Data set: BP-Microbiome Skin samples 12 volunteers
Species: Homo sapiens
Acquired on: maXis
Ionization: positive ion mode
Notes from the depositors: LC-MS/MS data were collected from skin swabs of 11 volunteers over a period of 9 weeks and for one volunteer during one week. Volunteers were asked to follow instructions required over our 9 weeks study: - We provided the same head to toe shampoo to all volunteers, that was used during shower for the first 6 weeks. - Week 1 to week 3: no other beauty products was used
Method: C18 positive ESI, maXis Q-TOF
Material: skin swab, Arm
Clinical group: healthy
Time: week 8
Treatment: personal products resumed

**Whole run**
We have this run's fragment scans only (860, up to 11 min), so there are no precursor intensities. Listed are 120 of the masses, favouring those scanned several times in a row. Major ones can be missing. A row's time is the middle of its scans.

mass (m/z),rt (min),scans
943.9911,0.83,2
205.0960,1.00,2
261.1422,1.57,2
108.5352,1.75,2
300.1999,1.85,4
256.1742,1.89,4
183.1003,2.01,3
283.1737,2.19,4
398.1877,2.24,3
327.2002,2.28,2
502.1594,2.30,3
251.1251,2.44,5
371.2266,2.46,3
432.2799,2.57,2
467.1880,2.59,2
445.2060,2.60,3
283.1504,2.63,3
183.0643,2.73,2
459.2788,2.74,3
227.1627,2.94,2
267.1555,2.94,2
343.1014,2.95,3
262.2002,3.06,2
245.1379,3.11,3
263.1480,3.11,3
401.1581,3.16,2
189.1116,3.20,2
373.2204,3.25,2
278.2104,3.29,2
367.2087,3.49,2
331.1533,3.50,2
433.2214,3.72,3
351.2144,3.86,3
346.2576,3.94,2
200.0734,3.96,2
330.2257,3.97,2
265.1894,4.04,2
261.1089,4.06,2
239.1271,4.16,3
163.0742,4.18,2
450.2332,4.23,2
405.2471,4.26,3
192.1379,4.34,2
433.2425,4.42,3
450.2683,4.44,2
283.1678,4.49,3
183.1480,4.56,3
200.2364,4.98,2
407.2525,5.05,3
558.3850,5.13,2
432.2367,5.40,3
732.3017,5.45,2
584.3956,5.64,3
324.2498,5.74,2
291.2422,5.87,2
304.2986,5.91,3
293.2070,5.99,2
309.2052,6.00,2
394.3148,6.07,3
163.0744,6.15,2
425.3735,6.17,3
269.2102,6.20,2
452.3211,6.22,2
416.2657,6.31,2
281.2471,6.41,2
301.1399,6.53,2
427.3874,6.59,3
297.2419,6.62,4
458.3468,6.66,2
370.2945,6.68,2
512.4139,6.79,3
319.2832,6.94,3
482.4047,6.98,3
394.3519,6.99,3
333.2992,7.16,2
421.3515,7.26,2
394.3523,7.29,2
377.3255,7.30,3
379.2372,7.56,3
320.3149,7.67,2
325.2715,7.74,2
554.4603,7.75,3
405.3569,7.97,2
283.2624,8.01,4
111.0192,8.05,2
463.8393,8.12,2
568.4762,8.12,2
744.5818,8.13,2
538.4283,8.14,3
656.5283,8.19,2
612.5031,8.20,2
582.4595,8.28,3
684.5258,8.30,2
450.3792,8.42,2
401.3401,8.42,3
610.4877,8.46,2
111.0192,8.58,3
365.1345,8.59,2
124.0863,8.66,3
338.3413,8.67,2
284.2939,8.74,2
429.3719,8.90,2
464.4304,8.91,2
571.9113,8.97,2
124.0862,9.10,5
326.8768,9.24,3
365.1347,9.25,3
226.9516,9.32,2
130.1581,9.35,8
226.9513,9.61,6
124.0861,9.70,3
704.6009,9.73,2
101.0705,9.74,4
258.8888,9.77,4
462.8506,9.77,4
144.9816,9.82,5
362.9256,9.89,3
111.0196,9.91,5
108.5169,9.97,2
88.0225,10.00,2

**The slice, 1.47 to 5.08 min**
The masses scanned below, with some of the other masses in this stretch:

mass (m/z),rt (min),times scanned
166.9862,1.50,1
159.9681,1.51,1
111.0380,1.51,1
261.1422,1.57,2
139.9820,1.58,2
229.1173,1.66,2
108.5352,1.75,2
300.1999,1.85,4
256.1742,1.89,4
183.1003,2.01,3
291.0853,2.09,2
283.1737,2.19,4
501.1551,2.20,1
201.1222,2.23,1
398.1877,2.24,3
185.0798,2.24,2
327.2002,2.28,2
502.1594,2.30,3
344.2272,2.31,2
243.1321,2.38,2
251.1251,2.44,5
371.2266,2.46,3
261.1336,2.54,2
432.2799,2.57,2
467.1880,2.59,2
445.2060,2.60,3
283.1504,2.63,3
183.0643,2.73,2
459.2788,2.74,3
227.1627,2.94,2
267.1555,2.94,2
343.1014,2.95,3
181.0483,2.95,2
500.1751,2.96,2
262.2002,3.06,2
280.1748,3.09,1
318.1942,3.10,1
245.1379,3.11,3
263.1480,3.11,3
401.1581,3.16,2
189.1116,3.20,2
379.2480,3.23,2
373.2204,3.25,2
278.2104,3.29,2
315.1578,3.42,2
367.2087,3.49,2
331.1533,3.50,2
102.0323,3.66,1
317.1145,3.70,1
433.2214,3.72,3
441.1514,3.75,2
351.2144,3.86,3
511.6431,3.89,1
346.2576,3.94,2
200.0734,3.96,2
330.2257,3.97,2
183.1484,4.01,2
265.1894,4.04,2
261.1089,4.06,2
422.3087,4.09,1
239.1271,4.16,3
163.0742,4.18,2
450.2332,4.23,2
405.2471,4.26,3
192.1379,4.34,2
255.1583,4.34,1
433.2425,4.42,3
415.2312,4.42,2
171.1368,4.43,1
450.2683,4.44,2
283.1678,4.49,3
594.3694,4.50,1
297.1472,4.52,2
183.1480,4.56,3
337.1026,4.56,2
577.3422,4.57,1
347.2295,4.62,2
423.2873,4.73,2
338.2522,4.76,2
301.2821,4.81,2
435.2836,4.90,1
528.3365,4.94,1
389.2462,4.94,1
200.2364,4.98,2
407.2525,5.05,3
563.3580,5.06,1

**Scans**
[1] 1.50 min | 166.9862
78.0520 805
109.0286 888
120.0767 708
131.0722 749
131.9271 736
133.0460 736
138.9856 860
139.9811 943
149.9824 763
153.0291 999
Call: Reads as inorganic or metal-containing ion. A better scan would help confirm this.

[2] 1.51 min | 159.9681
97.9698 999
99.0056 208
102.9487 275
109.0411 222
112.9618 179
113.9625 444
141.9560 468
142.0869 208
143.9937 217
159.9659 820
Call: Reads as inorganic or metal-containing ion. A better scan would help confirm this.

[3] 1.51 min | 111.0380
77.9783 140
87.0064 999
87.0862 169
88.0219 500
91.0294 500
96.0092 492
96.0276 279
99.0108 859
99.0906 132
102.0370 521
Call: No confident match or formula.

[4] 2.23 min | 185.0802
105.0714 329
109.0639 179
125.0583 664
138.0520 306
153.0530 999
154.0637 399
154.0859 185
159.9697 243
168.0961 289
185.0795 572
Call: C9H13O4+; most likely C9H12O4 as [M+H]+. No structure assigned.
Fragment ions: 109.0639 C7H9O+ loss of C2H4O3 | 125.0583 C7H9O2+ loss of C2H4O2 | 153.0530 C8H9O3+ loss of CH4O | 185.0795 C9H13O4+ precursor
Structure candidates for C9H12O4 [M+H]+, most likely first: 3,4,5-Trimethoxyphenol, COc1cc(O)cc(OC)c1OC (0.37) | 2,4,5-trimethoxyphenol, COc1cc(OC)c(OC)cc1O (0.04) | something else (0.59)

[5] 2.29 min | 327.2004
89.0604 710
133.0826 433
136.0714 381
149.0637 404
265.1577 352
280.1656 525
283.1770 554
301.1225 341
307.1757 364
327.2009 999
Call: Best structure, with high confidence: heptaethylene glycol, OCCOCCOCCOCCOCCOCCOCCO (C14H30O8, [M+H]+). Much of the strong signal is not assigned to this ion.

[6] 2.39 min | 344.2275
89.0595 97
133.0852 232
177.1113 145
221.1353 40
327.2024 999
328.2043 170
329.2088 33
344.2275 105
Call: Comes out with scan 5, and the two masses fit one molecule, C14H30O8, as [M+H]+ there and [M+NH4]+ here. Best structure, with high confidence: heptaethylene glycol, OCCOCCOCCOCCOCCOCCOCCO (C14H30O8, [M+NH4]+). Class: Organooxygen compounds.
Fragment ions: 89.0595 C4H9O2+ | 133.0852 C6H13O3+ | 177.1113 C8H17O4+ | 327.2024 C14H31O8+ loss of NH3 | 344.2275 C14H34NO8+ precursor
Structure candidates for C14H30O8 [M+NH4]+, most likely first: heptaethylene glycol, OCCOCCOCCOCCOCCOCCOCCO (0.96) | something else (0.04)

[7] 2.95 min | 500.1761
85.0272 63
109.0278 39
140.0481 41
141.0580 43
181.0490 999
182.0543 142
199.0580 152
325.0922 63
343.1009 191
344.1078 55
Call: C22H30NO12+; most likely C22H26O12 as [M+NH4]+. No structure assigned. Class: Tannins.
Fragment ions: 85.0272 C4H5O2+ | 181.0490 C9H9O4+ | 325.0922 C15H17O8+ loss of C7H13NO4 | 343.1009 C15H19O9+ loss of C7H11NO3
Structure candidates for C22H26O12 [M+NH4]+, most likely first: 4-Hydroxy-2-methoxyphenol 1-O-(6-O-syringoyl)glucoside, COc1cc(O)ccc1OC1OC(COC(=O)c2cc(OC)c(O)c(OC)c2)C(O)C(O)C1O (0.23) | COc1cc(OC2OC(COC(=O)c3cc(OC)c(O)c(OC)c3)C(O)C(O)C2O)ccc1O (0.12) | something else (0.65)

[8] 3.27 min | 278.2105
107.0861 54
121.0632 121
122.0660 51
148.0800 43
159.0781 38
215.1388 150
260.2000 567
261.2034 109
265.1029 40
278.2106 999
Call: C17H28NO2+; most likely C17H27NO2 as [M+H]+. No structure assigned.
Fragment ions: 107.0861 C8H11+ loss of C9H17NO2 | 121.0632 C8H9O+ loss of C9H19NO | 260.2000 C17H26NO+ loss of H2O | 278.2106 C17H28NO2+ precursor
Structure candidates for C17H27NO2 [M+H]+, most likely first: COc1cccc(C2(O)CCCCC2CCN(C)C)c1 (0.38) | Venlafaxine, COc1ccc(C(CN(C)C)C2(O)CCCCC2)cc1 (0.05) | something else (0.57)

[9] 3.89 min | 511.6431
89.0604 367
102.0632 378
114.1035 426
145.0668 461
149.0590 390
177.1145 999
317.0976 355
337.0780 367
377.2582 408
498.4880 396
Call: Low-mass fragments fit 89.0604 C4H9O2+.

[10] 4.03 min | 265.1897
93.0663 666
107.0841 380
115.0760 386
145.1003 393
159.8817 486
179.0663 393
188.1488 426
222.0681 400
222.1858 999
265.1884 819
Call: The ion is C15H25N2O2+. A better scan would help confirm this.
Fragment ions: 93.0663 C2H9N2O2+ loss of C13H16 | 107.0841 C8H11+ loss of C7H14N2O2 | 115.0760 C6H11O2+ loss of C9H14N2 | 145.1003 C11H13+ loss of C4H12N2O2 | 222.1858 C14H24NO+ loss of HNCO | 265.1884 C15H25N2O2+ precursor

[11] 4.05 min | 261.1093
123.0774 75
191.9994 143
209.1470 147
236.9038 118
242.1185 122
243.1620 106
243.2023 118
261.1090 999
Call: Tentative composition C13H18NaO4+. Another ion of the same compound would help confirm this.

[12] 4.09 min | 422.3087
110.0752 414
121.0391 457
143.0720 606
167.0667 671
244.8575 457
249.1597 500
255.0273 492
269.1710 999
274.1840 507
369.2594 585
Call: Unknown.

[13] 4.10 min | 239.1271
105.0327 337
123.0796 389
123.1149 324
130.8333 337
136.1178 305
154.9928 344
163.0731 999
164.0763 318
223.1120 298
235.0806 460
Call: The ion is C13H19O4+. A better scan would help confirm this. Much of the strong signal is not assigned to this ion.

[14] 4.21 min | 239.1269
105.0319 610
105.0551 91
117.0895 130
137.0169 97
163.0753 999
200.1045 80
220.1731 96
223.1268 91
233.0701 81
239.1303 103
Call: C13H19O4+; most likely C13H18O4 as [M+H]+. No structure assigned. Class: Benzene and substituted derivatives. A better scan would help confirm this.
Fragment ions: 105.0551 C4H9O3+ loss of C9H10O | 117.0895 C6H13O2+ loss of C7H6O2 | 163.0753 C10H11O2+ loss of C3H8O2 | 239.1303 C13H19O4+ precursor
Structure candidates for C13H18O4 [M+H]+, most likely first: 1-(2-hydroxypropoxy)propan-2-yl benzoate, CC(O)COCC(C)OC(=O)c1ccccc1 (0.17) | 1-(1-hydroxypropan-2-yloxy)propan-2-yl benzoate, CC(CO)OCC(C)OC(=O)c1ccccc1 (0.08) | 2-(2-hydroxypropoxy)propyl benzoate, CC(O)COC(C)COC(=O)c1ccccc1 (0.08) | 3-(3-hydroxypropoxy)propyl benzoate, O=C(OCCCOCCCO)c1ccccc1 (0.05) | 2-(1-hydroxypropan-2-yloxy)propyl benzoate, CC(CO)OC(C)COC(=O)c1ccccc1 (0.04) | something else (0.58)

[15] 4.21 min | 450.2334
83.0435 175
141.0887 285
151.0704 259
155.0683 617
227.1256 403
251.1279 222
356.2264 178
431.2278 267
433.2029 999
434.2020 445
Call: Tentative composition C20H36NO10+. A better scan would help confirm this. Much of the strong signal is not assigned to this ion.

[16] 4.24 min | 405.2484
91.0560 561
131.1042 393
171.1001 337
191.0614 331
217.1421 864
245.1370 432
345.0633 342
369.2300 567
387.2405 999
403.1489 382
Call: Tentative composition C21H35F2O5+. A better scan would help confirm this. Much of the strong signal is not assigned to this ion.

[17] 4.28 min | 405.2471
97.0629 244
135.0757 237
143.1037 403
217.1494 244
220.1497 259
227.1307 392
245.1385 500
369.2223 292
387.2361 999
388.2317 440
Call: Losses from the precursor: H2O to 387.2361.

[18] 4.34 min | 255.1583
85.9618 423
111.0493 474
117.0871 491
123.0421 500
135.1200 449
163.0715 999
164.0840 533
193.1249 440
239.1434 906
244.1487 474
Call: Tentative composition C14H23O4+. This spectrum alone may not be enough to confirm it. Much of the strong signal is not assigned to this ion.

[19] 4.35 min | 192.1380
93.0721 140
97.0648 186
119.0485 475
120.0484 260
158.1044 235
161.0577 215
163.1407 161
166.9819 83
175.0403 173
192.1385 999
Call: Tentative composition C12H18NO+.

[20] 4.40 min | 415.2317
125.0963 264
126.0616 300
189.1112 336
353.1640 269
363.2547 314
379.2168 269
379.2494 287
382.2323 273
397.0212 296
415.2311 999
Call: Tentative composition C21H35O8+. Another ion of the same compound would help confirm this. Much of the strong signal is not assigned to this ion.

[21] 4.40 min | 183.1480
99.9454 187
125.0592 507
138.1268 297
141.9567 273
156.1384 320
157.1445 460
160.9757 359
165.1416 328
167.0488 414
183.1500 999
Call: The ion is C10H19N2O+. A better scan would help confirm this.

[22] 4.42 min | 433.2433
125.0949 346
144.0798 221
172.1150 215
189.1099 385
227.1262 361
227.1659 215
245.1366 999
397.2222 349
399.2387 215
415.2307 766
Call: The ion is C21H37O9+. A better scan would help confirm this. Much of the strong signal is not assigned to this ion.

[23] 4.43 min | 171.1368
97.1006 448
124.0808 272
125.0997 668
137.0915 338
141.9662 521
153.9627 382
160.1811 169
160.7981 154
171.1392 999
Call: The ion is C10H19O2+. A better scan would help confirm this. Much of the strong signal is not assigned to this ion.

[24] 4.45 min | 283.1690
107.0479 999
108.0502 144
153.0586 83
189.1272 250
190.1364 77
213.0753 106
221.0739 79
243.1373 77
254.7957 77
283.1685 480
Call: Tentative composition C19H23O2+. A better scan would help confirm this.
Fragment ions: 107.0479 C7H7O+ loss of C12H16O | 189.1272 C13H17O+ loss of C6H6O | 243.1373 C16H19O2+ loss of C3H4 | 283.1685 C19H23O2+ precursor

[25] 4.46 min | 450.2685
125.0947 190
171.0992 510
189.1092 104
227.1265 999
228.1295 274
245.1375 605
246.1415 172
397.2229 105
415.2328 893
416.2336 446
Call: Tentative composition C21H40NO9+.
Fragment ions: 125.0947 C8H13O+ | 227.1265 C12H19O4+ | 245.1375 C12H21O5+ | 397.2229 C21H33O7+ loss of 2 H2O + NH3 | 415.2328 C21H35O8+ loss of H2O + NH3

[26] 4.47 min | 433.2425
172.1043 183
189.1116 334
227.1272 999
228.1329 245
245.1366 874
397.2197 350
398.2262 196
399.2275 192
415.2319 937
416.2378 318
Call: Tentative composition C21H37O9+.
Fragment ions: 189.1116 C9H17O4+ | 227.1272 C12H19O4+ | 245.1366 C12H21O5+ loss of C9H16O4 | 397.2197 C21H33O7+ loss of 2 H2O | 415.2319 C21H35O8+ loss of H2O

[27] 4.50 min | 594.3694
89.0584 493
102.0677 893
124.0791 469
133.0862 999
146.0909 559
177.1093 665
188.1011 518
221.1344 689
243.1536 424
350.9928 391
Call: Low-mass fragments fit 146.0909 C5H12N3O2+, 89.0584 C4H9O2+.

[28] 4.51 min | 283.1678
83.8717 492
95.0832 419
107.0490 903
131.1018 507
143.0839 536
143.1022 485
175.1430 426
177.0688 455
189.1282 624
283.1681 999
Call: Tentative composition C19H23O2+. A better scan would help confirm this. Much of the strong signal is not assigned to this ion.

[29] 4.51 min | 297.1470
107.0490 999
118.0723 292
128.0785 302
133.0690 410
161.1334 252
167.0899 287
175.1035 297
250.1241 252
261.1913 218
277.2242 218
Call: Tentative composition C19H21O3+. A better scan would help confirm this. Much of the strong signal is not assigned to this ion.

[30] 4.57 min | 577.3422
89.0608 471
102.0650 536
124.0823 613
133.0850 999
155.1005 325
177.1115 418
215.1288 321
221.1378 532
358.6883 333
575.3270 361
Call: Low-mass fragments fit 102.0650 C3H8N3O+, 89.0608 C4H9O2+.

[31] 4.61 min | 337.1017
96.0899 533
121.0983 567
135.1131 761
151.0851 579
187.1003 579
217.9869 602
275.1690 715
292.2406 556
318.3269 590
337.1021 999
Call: Tentative composition C18H18NaO5+. Another ion of the same compound would help confirm this. Much of the strong signal is not assigned to this ion.

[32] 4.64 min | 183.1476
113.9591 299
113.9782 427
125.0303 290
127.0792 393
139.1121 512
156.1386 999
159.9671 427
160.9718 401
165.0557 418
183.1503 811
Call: Tentative composition C10H19N2O+. This spectrum alone may not be enough to confirm it.

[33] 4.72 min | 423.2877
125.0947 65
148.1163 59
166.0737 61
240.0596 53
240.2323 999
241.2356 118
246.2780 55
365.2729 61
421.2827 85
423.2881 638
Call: [M+H]+ of C20H42N2O5S; probably CCCCCCCCCCCC(=O)NCCC[N+](C)(C)CC(O)CS(=O)(=O)[O-] or a near isomer. Class: Fatty Acyls. A better scan would help confirm this.
Fragment ions: 125.0947 C8H13O+ | 148.1163 C7H18NS+ | 240.2323 C15H30NO+ loss of C5H13NO4S | 365.2729 C19H41O4S+ loss of CH2N2O | 423.2881 C20H43N2O5S+ precursor

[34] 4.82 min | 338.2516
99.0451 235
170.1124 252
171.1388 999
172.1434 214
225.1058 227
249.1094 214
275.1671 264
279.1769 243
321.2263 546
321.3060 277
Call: Tentative composition C16H36NO6+. A better scan would help confirm this. Much of the strong signal is not assigned to this ion.

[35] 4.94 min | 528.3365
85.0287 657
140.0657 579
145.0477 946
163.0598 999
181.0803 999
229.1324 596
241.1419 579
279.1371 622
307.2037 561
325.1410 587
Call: Tentative composition C24H50NO11+. A better scan would help confirm this.

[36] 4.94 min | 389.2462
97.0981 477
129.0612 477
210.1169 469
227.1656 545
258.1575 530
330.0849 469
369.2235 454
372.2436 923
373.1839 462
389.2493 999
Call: Formula candidates: C19H37N2O4S+ 0.19.

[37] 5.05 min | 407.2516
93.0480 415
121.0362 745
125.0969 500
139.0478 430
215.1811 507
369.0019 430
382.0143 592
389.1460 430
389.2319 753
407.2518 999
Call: Low-mass fragments fit 125.0969 C8H13O+.

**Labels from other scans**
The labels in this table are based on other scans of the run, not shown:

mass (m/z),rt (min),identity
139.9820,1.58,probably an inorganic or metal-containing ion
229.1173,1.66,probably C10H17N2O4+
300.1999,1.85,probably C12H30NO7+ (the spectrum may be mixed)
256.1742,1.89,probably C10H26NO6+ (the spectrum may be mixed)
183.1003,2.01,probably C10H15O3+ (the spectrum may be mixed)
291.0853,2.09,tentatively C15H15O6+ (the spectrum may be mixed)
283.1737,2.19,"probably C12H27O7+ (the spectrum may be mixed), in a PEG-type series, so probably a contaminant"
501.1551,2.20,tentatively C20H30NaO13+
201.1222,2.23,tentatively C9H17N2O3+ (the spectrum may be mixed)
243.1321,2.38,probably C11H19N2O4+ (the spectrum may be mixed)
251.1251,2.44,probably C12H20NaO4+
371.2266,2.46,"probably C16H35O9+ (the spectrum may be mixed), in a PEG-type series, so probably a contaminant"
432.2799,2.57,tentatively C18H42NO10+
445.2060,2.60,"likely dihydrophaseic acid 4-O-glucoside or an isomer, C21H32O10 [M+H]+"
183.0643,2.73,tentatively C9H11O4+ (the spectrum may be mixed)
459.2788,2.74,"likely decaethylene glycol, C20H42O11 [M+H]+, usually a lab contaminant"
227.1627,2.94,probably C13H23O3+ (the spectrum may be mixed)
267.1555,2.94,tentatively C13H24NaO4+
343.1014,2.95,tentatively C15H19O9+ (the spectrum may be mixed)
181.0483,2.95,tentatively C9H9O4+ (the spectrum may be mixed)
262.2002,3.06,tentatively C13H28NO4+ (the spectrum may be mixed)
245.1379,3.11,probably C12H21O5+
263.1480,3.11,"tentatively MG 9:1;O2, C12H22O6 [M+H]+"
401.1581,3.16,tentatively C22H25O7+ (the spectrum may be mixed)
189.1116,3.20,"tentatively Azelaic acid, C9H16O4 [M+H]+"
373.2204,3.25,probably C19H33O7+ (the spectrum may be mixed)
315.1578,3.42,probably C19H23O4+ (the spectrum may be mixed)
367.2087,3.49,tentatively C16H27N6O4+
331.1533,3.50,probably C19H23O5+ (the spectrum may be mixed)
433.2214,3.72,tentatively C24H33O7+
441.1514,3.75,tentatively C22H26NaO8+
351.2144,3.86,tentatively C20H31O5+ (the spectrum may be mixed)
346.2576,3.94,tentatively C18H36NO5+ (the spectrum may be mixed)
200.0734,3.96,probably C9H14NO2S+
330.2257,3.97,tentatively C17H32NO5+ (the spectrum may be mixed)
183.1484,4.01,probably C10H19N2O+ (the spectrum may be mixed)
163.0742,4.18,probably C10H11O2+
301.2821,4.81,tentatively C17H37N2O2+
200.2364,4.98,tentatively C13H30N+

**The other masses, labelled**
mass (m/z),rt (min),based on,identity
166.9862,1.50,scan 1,probably an inorganic or metal-containing ion
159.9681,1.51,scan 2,probably an inorganic or metal-containing ion
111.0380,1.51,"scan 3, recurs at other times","unassigned (perhaps background, or a peak's tail)"
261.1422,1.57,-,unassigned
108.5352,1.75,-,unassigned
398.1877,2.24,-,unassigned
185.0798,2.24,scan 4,probably C9H12O4 [M+H]+
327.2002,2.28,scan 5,"likely heptaethylene glycol, C14H30O8 [M+H]+ (the spectrum may be mixed), usually a lab contaminant"
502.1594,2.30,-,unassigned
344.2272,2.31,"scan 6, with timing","probably [M+NH4]+ of the molecule that gives 327.2002 (likely heptaethylene glycol), usually a lab contaminant"
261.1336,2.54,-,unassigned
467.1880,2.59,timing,probably [M+Na]+ of the molecule that gives 445.2060 (likely dihydrophaseic acid 4-O-glucoside or an isomer)
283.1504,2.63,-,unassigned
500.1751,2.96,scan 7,probably C22H26O12 [M+NH4]+
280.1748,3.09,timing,probably [M+NH4]+ of the molecule that gives 263.1480 (tentatively MG 9:1;O2)
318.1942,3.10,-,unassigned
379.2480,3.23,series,"probably an ethoxylated polymer, in a series 44.026 Da apart in neutral mass"
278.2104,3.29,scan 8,probably C17H27NO2 [M+H]+
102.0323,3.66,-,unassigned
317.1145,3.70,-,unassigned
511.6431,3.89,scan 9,unassigned
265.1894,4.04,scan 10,probably C15H25N2O2+
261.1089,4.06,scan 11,tentatively C13H18NaO4+
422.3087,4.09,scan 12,unassigned
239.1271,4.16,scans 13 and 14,probably C13H18O4 [M+H]+
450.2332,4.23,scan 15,tentatively C20H36NO10+ (the spectrum may be mixed)
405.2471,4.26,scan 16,tentatively C21H35F2O5+ (the spectrum may be mixed)
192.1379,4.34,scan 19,tentatively C12H18NO+
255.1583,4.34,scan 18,tentatively C14H23O4+ (the spectrum may be mixed)
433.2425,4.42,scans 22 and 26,probably C21H37O9+ (the spectrum may be mixed)
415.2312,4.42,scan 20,tentatively C21H35O8+ (the spectrum may be mixed)
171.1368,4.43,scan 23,probably C10H19O2+ (the spectrum may be mixed)
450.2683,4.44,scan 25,tentatively C21H40NO9+
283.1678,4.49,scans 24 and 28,tentatively C19H23O2+
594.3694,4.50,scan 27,unassigned
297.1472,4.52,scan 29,tentatively C19H21O3+ (the spectrum may be mixed)
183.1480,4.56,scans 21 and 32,probably C10H19N2O+
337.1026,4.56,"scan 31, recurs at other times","tentatively C18H18NaO5+ (the spectrum may be mixed) (perhaps background, or a peak's tail)"
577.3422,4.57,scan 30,unassigned
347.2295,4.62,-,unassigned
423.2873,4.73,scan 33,"likely CCCCCCCCCCCC(=O)NCCC[N+](C)(C)CC(O)CS(=O)(=O)[O-] or an isomer, C20H42N2O5S [M+H]+, usually a lab contaminant"
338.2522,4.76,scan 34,tentatively C16H36NO6+ (the spectrum may be mixed)
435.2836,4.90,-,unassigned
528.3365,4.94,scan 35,tentatively C24H50NO11+
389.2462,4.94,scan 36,unassigned
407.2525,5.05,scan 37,unassigned
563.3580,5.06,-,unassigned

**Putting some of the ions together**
- At 2.28 min, 2 masses probably come from one molecule, likely heptaethylene glycol (C14H30O8), usually a lab contaminant: 327.2002 [M+H]+ and 344.2272 [M+NH4]+.
- At 2.60 min, 2 masses probably come from one molecule, likely dihydrophaseic acid 4-O-glucoside or an isomer (C21H32O10): 445.2060 [M+H]+ and 467.1880 [M+Na]+.
- At 3.11 min, 2 masses probably come from one molecule, tentatively MG 9:1;O2 (C12H22O6): 263.1480 [M+H]+ and 280.1748 [M+NH4]+.